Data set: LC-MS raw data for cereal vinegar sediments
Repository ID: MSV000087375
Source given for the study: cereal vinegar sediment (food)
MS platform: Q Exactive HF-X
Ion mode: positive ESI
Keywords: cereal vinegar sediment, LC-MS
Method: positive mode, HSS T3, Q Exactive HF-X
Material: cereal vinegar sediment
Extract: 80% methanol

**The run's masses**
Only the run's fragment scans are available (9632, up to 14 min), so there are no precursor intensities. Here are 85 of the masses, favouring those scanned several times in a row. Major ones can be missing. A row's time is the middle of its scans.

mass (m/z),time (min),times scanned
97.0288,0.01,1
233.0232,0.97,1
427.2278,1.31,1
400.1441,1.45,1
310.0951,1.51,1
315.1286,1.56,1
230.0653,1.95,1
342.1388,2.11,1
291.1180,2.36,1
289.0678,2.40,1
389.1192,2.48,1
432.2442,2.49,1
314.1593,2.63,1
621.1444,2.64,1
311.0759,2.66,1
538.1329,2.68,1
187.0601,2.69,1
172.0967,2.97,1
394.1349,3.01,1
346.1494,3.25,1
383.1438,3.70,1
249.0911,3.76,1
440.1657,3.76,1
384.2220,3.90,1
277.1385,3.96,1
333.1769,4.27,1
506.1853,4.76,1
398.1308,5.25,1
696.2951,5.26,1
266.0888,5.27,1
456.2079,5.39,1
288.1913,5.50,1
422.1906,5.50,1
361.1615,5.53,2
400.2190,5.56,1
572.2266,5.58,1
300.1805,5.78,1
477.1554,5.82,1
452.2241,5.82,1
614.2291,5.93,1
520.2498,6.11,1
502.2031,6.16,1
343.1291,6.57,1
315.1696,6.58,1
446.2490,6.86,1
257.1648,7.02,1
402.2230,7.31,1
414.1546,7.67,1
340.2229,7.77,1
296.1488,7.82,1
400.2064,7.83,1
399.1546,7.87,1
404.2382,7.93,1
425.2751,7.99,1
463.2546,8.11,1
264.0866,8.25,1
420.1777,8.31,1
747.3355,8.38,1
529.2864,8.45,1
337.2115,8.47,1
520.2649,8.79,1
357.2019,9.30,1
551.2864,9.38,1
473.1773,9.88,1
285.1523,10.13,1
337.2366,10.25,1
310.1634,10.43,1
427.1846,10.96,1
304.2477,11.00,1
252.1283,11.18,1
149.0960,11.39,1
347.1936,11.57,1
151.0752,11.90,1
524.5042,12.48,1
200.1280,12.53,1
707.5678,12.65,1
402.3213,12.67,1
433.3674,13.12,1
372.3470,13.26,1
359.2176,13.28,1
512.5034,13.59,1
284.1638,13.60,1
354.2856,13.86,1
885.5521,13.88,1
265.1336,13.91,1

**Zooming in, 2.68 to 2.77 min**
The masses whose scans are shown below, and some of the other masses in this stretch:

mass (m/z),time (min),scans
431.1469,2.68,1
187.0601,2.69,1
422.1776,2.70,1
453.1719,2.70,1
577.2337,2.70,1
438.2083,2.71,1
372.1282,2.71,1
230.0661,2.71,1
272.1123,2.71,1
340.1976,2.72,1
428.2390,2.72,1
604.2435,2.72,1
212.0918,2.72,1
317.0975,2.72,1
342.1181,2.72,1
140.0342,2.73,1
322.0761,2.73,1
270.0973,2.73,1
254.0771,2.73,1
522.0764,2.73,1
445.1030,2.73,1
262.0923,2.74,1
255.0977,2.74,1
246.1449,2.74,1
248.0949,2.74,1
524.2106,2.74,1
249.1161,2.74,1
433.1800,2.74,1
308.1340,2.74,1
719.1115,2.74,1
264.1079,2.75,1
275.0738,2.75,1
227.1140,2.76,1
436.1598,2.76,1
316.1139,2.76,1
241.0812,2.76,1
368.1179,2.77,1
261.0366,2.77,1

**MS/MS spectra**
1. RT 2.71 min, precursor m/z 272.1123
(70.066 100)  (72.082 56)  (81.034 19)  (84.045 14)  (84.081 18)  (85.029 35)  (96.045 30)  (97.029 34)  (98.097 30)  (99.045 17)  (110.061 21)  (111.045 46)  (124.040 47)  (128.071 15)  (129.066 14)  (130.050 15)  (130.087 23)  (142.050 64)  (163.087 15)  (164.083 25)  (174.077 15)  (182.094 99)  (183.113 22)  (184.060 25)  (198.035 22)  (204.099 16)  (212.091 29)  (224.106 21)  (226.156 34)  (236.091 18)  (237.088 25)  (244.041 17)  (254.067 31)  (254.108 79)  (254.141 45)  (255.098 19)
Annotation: Losses from the precursor: C2H4O2 to 212.091, C6H10O5 to 110.061. Fragments with one fitting formula: 174.077 C7H12NO4+, 142.050 C6H8NO3+, 130.087 C6H12NO2+, 130.050 C5H8NO3+, 129.066 C5H9N2O2+, 128.071 C6H10NO2+, 124.040 C6H6NO2+, 111.045 C6H7O2+, 110.061 C6H8NO+, 99.045 C5H7O2+, 98.097 C6H12N+, 97.029 C5H5O2+, 96.045 C5H6NO+, 85.029 C4H5O2+, 84.081 C5H10N+, 84.045 C4H6NO+, 72.082 C4H10N+, 70.066 C4H8N+.

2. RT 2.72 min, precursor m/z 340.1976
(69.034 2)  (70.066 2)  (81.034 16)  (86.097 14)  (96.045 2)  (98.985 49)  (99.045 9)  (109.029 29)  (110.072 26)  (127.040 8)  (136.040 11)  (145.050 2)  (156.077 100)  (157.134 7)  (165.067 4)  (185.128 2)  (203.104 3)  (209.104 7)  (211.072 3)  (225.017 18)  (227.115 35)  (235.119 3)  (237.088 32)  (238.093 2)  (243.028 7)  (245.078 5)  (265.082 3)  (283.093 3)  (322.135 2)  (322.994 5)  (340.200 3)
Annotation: Tentatively CCC(C)C(N)C(=O)NC(C)C(=O)NC(Cc1cnc[nH]1)C(=O)O or a related isomer (C15H25N5O4, [M+H]+). Class: Polypeptides.
Assigned peaks:
- 81.034 C5H5O+
- 86.097 C5H12N+
- 99.045 C5H7O2+
- 109.029 C6H5O2+
- 110.072 C5H8N3+
- 127.040 C6H7O3+
- 136.040 C7H6NO2+
- 156.077 C6H10N3O2+
- 157.134 C8H17N2O+
- 165.067 C8H9N2O2+
- 209.104 C9H13N4O2+
- 227.115 C9H15N4O3+
- 237.088 C11H13N2O4+
- 340.200 C15H26N5O4+ (precursor)

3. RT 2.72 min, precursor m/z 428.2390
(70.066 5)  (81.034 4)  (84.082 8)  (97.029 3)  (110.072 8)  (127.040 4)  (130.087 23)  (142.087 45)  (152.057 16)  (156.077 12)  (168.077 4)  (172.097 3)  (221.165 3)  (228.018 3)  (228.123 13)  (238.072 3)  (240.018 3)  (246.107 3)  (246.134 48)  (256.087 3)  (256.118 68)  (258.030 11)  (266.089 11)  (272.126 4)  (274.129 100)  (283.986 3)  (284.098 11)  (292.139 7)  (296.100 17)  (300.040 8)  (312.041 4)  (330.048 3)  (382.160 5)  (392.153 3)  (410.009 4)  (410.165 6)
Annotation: Tentative composition C20H34N3O7+.
Assigned peaks:
- 70.066 C4H8N+
- 81.034 C5H5O+
- 84.082 C5H10N+
- 110.072 C5H8N3+
- 127.040 C6H7O3+
- 130.087 C6H12NO2+
- 142.087 C7H12NO2+
- 156.077 C6H10N3O2+
- 228.123 C11H18NO4+
- 246.134 C11H20NO5+
- 256.118 C12H18NO5+
- 274.129 C12H20NO6+

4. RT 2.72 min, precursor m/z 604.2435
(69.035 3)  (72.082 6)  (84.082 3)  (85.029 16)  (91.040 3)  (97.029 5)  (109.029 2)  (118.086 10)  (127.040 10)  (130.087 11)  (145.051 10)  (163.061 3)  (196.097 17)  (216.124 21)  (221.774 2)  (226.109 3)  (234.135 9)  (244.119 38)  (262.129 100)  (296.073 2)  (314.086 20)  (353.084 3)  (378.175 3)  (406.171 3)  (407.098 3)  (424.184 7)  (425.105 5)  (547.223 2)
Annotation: Likely formula C23H41NO17 ([M+H]+, ion C23H42NO17+).
Assigned peaks:
- 72.082 C4H10N+
- 85.029 C4H5O2+
- 97.029 C5H5O2+
- 118.086 C5H12NO2+
- 127.040 C6H7O3+
- 130.087 C6H12NO2+
- 145.051 C6H9O4+
- 196.097 C10H14NO3+
- 216.124 C10H18NO4+
- 234.135 C10H20NO5+
- 244.119 C11H18NO5+
- 262.129 C11H20NO6+
- 424.184 C17H30NO11+

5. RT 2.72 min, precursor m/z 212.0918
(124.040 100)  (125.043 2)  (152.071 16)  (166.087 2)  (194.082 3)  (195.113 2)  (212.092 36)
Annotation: The ion is C10H14NO4+.
Assigned peaks:
- 124.040 C6H6NO2+ loss of C4H8O2
- 152.071 C8H10NO2+ loss of C2H4O2
- 212.092 C10H14NO4+ (precursor)

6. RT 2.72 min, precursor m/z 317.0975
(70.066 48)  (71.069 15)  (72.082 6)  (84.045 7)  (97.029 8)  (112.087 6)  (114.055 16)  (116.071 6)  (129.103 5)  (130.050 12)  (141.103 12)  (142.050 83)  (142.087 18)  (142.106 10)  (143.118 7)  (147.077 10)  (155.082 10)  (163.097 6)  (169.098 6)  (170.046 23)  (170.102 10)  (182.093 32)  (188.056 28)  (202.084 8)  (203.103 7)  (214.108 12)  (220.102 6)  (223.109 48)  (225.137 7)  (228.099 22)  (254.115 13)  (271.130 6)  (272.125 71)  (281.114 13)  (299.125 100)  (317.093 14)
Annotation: Losses from the precursor: C5H7NO3 to 188.056. Fragments with one fitting formula: 170.046 C7H8NO4+, 169.098 C8H13N2O2+, 147.077 C5H11N2O3+, 143.118 C7H15N2O+, 142.087 C7H12NO2+, 142.050 C6H8NO3+, 141.103 C7H13N2O+, 130.050 C5H8NO3+, 129.103 C6H13N2O+, 116.071 C5H10NO2+, 114.055 C5H8NO2+, 112.087 C5H10N3+, 97.029 C5H5O2+, 84.045 C4H6NO+, 72.082 C4H10N+, 70.066 C4H8N+.

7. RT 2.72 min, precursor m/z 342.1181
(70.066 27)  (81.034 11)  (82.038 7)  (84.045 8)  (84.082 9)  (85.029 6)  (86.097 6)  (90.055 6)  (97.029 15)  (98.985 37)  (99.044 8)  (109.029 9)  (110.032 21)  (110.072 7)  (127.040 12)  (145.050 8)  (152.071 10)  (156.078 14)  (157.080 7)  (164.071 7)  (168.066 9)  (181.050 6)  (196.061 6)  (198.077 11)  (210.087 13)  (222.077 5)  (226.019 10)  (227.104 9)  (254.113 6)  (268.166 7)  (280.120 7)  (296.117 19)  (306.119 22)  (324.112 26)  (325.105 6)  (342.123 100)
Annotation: Losses from the precursor: C6H10O4 to 196.061. Fragments with one fitting formula: 168.066 C8H10NO3+, 156.078 C6H10N3O2+, 152.071 C8H10NO2+, 145.050 C6H9O4+, 127.040 C6H7O3+, 110.072 C5H8N3+, 109.029 C6H5O2+, 99.044 C5H7O2+, 97.029 C5H5O2+, 90.055 C3H8NO2+, 86.097 C5H12N+, 85.029 C4H5O2+, 84.045 C4H6NO+, 81.034 C5H5O+.

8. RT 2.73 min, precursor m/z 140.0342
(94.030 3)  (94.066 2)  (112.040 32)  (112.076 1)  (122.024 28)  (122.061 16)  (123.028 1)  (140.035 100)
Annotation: Likely formula C6H5NO3 ([M+H]+, ion C6H6NO3+).
Assigned peaks:
- 94.030 C5H4NO+ loss of CH2O2
- 112.040 C5H6NO2+ loss of CO
- 122.024 C6H4NO2+ loss of H2O
- 140.035 C6H6NO3+ (precursor)
Ranked candidates for C6H5NO3 [M+H]+:
- 23% 2-oxo-1H-pyridine-3-carboxylic acid, O=C(O)c1ccc[nH]c1=O
- 4% 5-hydroxy-6-oxo-1H-pyridine-2-carbaldehyde, O=Cc1ccc(O)c(=O)[nH]1
- 73% something else

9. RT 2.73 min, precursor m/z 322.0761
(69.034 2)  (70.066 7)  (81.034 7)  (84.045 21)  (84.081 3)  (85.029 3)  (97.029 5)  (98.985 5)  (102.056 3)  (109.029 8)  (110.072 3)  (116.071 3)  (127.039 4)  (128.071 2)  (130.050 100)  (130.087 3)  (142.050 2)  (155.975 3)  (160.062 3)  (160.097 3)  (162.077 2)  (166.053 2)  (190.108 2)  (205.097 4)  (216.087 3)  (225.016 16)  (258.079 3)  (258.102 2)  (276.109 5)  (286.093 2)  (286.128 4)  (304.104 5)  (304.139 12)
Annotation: Fragments with one fitting formula: 130.050 C5H8NO3+, 109.029 C6H5O2+, 97.029 C5H5O2+, 84.045 C4H6NO+, 81.034 C5H5O+, 70.066 C4H8N+.

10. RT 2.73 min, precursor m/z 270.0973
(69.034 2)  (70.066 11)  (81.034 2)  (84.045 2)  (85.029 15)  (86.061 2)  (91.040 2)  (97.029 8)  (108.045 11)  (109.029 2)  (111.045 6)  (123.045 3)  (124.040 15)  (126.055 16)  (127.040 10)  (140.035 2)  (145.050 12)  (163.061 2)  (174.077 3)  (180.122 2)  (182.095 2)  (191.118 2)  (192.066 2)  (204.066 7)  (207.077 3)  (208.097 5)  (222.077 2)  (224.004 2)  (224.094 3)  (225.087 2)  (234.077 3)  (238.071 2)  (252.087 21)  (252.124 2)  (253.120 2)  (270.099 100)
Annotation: The ion is C12H16NO6+.
Assigned peaks:
- 69.034 C4H5O+
- 70.066 C4H8N+
- 81.034 C5H5O+
- 84.045 C4H6NO+
- 85.029 C4H5O2+
- 86.061 C4H8NO+
- 91.040 C3H7O3+
- 97.029 C5H5O2+
- 108.045 C6H6NO+
- 109.029 C6H5O2+
- 111.045 C6H7O2+
- 123.045 C7H7O2+
- 124.040 C6H6NO2+
- 126.055 C6H8NO2+
- 127.040 C6H7O3+
- 140.035 C6H6NO3+
- 145.050 C6H9O4+
- 163.061 C6H11O5+
- 174.077 C7H12NO4+ loss of C5H4O2
- 182.095 C10H14O3+•
- 192.066 C10H10NO3+ loss of C2H6O3
- 204.066 C11H10NO3+
- 208.097 C11H14NO3+ loss of CH2O3
- 222.077 C11H12NO4+ loss of CH4O2
- 224.094 C11H14NO4+ loss of CH2O2
- 234.077 C12H12NO4+ loss of 2 H2O
- 252.087 C12H14NO5+ loss of H2O
- 270.099 C12H16NO6+ (precursor)

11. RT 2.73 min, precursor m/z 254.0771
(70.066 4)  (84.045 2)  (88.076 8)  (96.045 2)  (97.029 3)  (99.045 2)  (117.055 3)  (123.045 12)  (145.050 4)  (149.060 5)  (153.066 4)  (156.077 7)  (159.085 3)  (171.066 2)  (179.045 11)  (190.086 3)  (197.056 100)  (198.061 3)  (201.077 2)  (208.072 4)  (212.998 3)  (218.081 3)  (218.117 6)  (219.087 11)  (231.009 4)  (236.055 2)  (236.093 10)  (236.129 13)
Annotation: Best formula C10H11N3O5 as [M+H]+; not identified further.
Assigned peaks:
- 70.066 C4H8N+
- 123.045 C7H7O2+
- 149.060 C9H9O2+
- 156.077 C6H10N3O2+ loss of C4H2O3
- 179.045 C8H7N2O3+ loss of C2H5NO2
- 197.056 C8H9N2O4+ loss of C2H3NO

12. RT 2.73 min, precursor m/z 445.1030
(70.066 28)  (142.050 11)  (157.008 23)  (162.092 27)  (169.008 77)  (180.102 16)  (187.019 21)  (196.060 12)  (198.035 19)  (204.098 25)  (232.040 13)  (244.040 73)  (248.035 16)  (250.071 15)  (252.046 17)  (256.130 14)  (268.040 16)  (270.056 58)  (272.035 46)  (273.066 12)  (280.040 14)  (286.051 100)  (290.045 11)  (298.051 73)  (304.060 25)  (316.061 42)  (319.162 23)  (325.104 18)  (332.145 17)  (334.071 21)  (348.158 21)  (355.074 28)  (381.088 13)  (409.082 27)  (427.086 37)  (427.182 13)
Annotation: Losses from the precursor: CH2O2 + H2O to 381.088. Fragments with one fitting formula: 142.050 C6H8NO3+, 70.066 C4H8N+.

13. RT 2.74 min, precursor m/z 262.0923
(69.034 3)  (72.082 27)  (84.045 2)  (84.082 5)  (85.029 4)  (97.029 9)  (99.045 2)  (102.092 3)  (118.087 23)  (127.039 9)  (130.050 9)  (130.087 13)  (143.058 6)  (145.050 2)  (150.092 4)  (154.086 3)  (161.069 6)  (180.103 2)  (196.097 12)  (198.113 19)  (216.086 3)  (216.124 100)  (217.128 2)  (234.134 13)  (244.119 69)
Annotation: Tentative composition C10H16NO7+. This ion alone may not settle the call. Much of the strong signal is not assigned to this ion.

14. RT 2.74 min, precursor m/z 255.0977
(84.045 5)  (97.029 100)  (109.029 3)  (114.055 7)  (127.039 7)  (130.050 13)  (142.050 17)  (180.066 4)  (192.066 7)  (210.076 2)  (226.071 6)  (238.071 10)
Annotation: The ion is C11H15N2O5+.
Assigned peaks:
- 84.045 C4H6NO+
- 97.029 C5H5O2+
- 114.055 C5H8NO2+
- 127.039 C6H7O3+
- 130.050 C5H8NO3+
- 142.050 C6H8NO3+
- 192.066 C10H10NO3+ loss of CH5NO2
- 226.071 C10H12NO5+ loss of CH3N
- 238.071 C11H12NO5+ loss of NH3

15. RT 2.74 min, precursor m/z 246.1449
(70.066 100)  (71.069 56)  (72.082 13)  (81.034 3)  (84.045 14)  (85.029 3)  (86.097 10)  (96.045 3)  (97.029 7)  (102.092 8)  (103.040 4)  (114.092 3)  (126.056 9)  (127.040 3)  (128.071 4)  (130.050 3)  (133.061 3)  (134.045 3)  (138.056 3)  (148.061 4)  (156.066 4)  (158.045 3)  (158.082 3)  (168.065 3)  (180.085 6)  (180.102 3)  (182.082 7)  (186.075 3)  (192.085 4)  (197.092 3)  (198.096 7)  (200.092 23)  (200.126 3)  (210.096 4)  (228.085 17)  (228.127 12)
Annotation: Fragments with one fitting formula: 126.056 C6H8NO2+, 102.092 C5H12NO+, 97.029 C5H5O2+, 86.097 C5H12N+, 84.045 C4H6NO+, 72.082 C4H10N+, 70.066 C4H8N+.

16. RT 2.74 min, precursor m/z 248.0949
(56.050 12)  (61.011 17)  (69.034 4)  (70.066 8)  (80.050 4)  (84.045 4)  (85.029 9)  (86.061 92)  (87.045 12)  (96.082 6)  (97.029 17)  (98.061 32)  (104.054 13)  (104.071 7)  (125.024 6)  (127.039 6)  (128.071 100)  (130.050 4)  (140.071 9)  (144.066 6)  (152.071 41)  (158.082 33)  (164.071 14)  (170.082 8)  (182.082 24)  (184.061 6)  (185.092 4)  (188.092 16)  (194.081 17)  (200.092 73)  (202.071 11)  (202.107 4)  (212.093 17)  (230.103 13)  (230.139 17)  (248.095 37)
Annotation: Ranked ion formulas (unconfirmed): C10H18NO4S+, score 0.84. If right, neutral C10H17NO4S, [M+H]+. Assuming C10H18NO4S+: assigned product ions: 212.093 C10H14NO4+, 200.092 C9H14NO4+, 194.081 C10H12NO3+, 188.092 C8H14NO4+, 184.061 C8H10NO4+, 182.082 C9H12NO3+, 170.082 C8H12NO3+, 164.071 C9H10NO2+, 158.082 C7H12NO3+, 152.071 C8H10NO2+, 144.066 C6H10NO3+, 140.071 C7H10NO2+, 128.071 C6H10NO2+, 127.039 C6H7O3+, 125.024 C6H5O3+, 104.071 C4H10NO2+, 104.054 C4H10NS+, 98.061 C5H8NO+, 97.029 C5H5O2+, 96.082 C6H10N+, 87.045 C4H7O2+, 86.061 C4H8NO+, 85.029 C4H5O2+, 84.045 C4H6NO+, 80.050 C5H6N+, 70.066 C4H8N+, 61.011 C2H5S+, 56.050 C3H6N+. Losses from the precursor: CH4S to 200.092.

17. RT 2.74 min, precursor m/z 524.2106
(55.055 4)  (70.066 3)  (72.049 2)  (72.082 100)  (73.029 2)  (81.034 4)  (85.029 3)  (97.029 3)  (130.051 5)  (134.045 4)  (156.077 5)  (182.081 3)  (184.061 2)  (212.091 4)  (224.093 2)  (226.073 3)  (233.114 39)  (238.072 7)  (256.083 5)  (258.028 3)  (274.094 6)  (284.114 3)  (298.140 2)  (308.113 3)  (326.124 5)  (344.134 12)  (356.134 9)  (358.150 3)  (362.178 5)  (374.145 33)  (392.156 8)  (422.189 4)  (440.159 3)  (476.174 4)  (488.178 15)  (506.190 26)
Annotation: Tentative composition C21H30N7O9+. This ion alone may not settle the call.
Assigned peaks:
- 55.055 C4H7+
- 72.082 C4H10N+
- 130.051 C5H8NO3+
- 134.045 C4H8NO4+
- 156.077 C6H10N3O2+
- 233.114 C9H17N2O5+
- 238.072 C11H12NO5+
- 326.124 C15H20NO7+
- 344.134 C11H18N7O6+

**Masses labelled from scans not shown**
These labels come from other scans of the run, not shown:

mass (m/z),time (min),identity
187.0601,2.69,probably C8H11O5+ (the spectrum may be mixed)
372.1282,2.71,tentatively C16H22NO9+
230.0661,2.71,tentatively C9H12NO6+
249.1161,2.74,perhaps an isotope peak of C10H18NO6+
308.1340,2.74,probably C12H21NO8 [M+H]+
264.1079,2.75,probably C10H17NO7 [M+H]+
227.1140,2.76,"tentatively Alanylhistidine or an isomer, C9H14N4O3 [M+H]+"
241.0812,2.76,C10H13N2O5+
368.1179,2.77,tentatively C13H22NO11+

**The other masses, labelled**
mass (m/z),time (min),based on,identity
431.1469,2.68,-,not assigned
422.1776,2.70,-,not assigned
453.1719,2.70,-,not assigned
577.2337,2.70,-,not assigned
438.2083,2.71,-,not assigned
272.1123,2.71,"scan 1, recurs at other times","not assigned (perhaps background, or a peak's tail)"
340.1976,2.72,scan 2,"tentatively CCC(C)C(N)C(=O)NC(C)C(=O)NC(Cc1cnc[nH]1)C(=O)O or an isomer, C15H25N5O4 [M+H]+"
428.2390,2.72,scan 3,tentatively C20H34N3O7+
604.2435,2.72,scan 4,probably C23H41NO17 [M+H]+
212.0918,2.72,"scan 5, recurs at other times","C10H14NO4+ (perhaps background, or a peak's tail)"
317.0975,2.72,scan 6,not assigned
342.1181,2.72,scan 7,not assigned
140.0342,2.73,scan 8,probably C6H5NO3 [M+H]+
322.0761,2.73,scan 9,not assigned
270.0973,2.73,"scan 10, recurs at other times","C12H16NO6+ (perhaps background, or a peak's tail)"
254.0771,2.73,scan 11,probably C10H11N3O5 [M+H]+
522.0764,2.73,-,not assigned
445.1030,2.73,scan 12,not assigned
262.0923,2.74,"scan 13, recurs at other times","tentatively C10H16NO7+ (the spectrum may be mixed) (perhaps background, or a peak's tail)"
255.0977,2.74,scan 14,C11H15N2O5+
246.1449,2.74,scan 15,not assigned
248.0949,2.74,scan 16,not assigned
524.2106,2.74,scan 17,tentatively C21H30N7O9+
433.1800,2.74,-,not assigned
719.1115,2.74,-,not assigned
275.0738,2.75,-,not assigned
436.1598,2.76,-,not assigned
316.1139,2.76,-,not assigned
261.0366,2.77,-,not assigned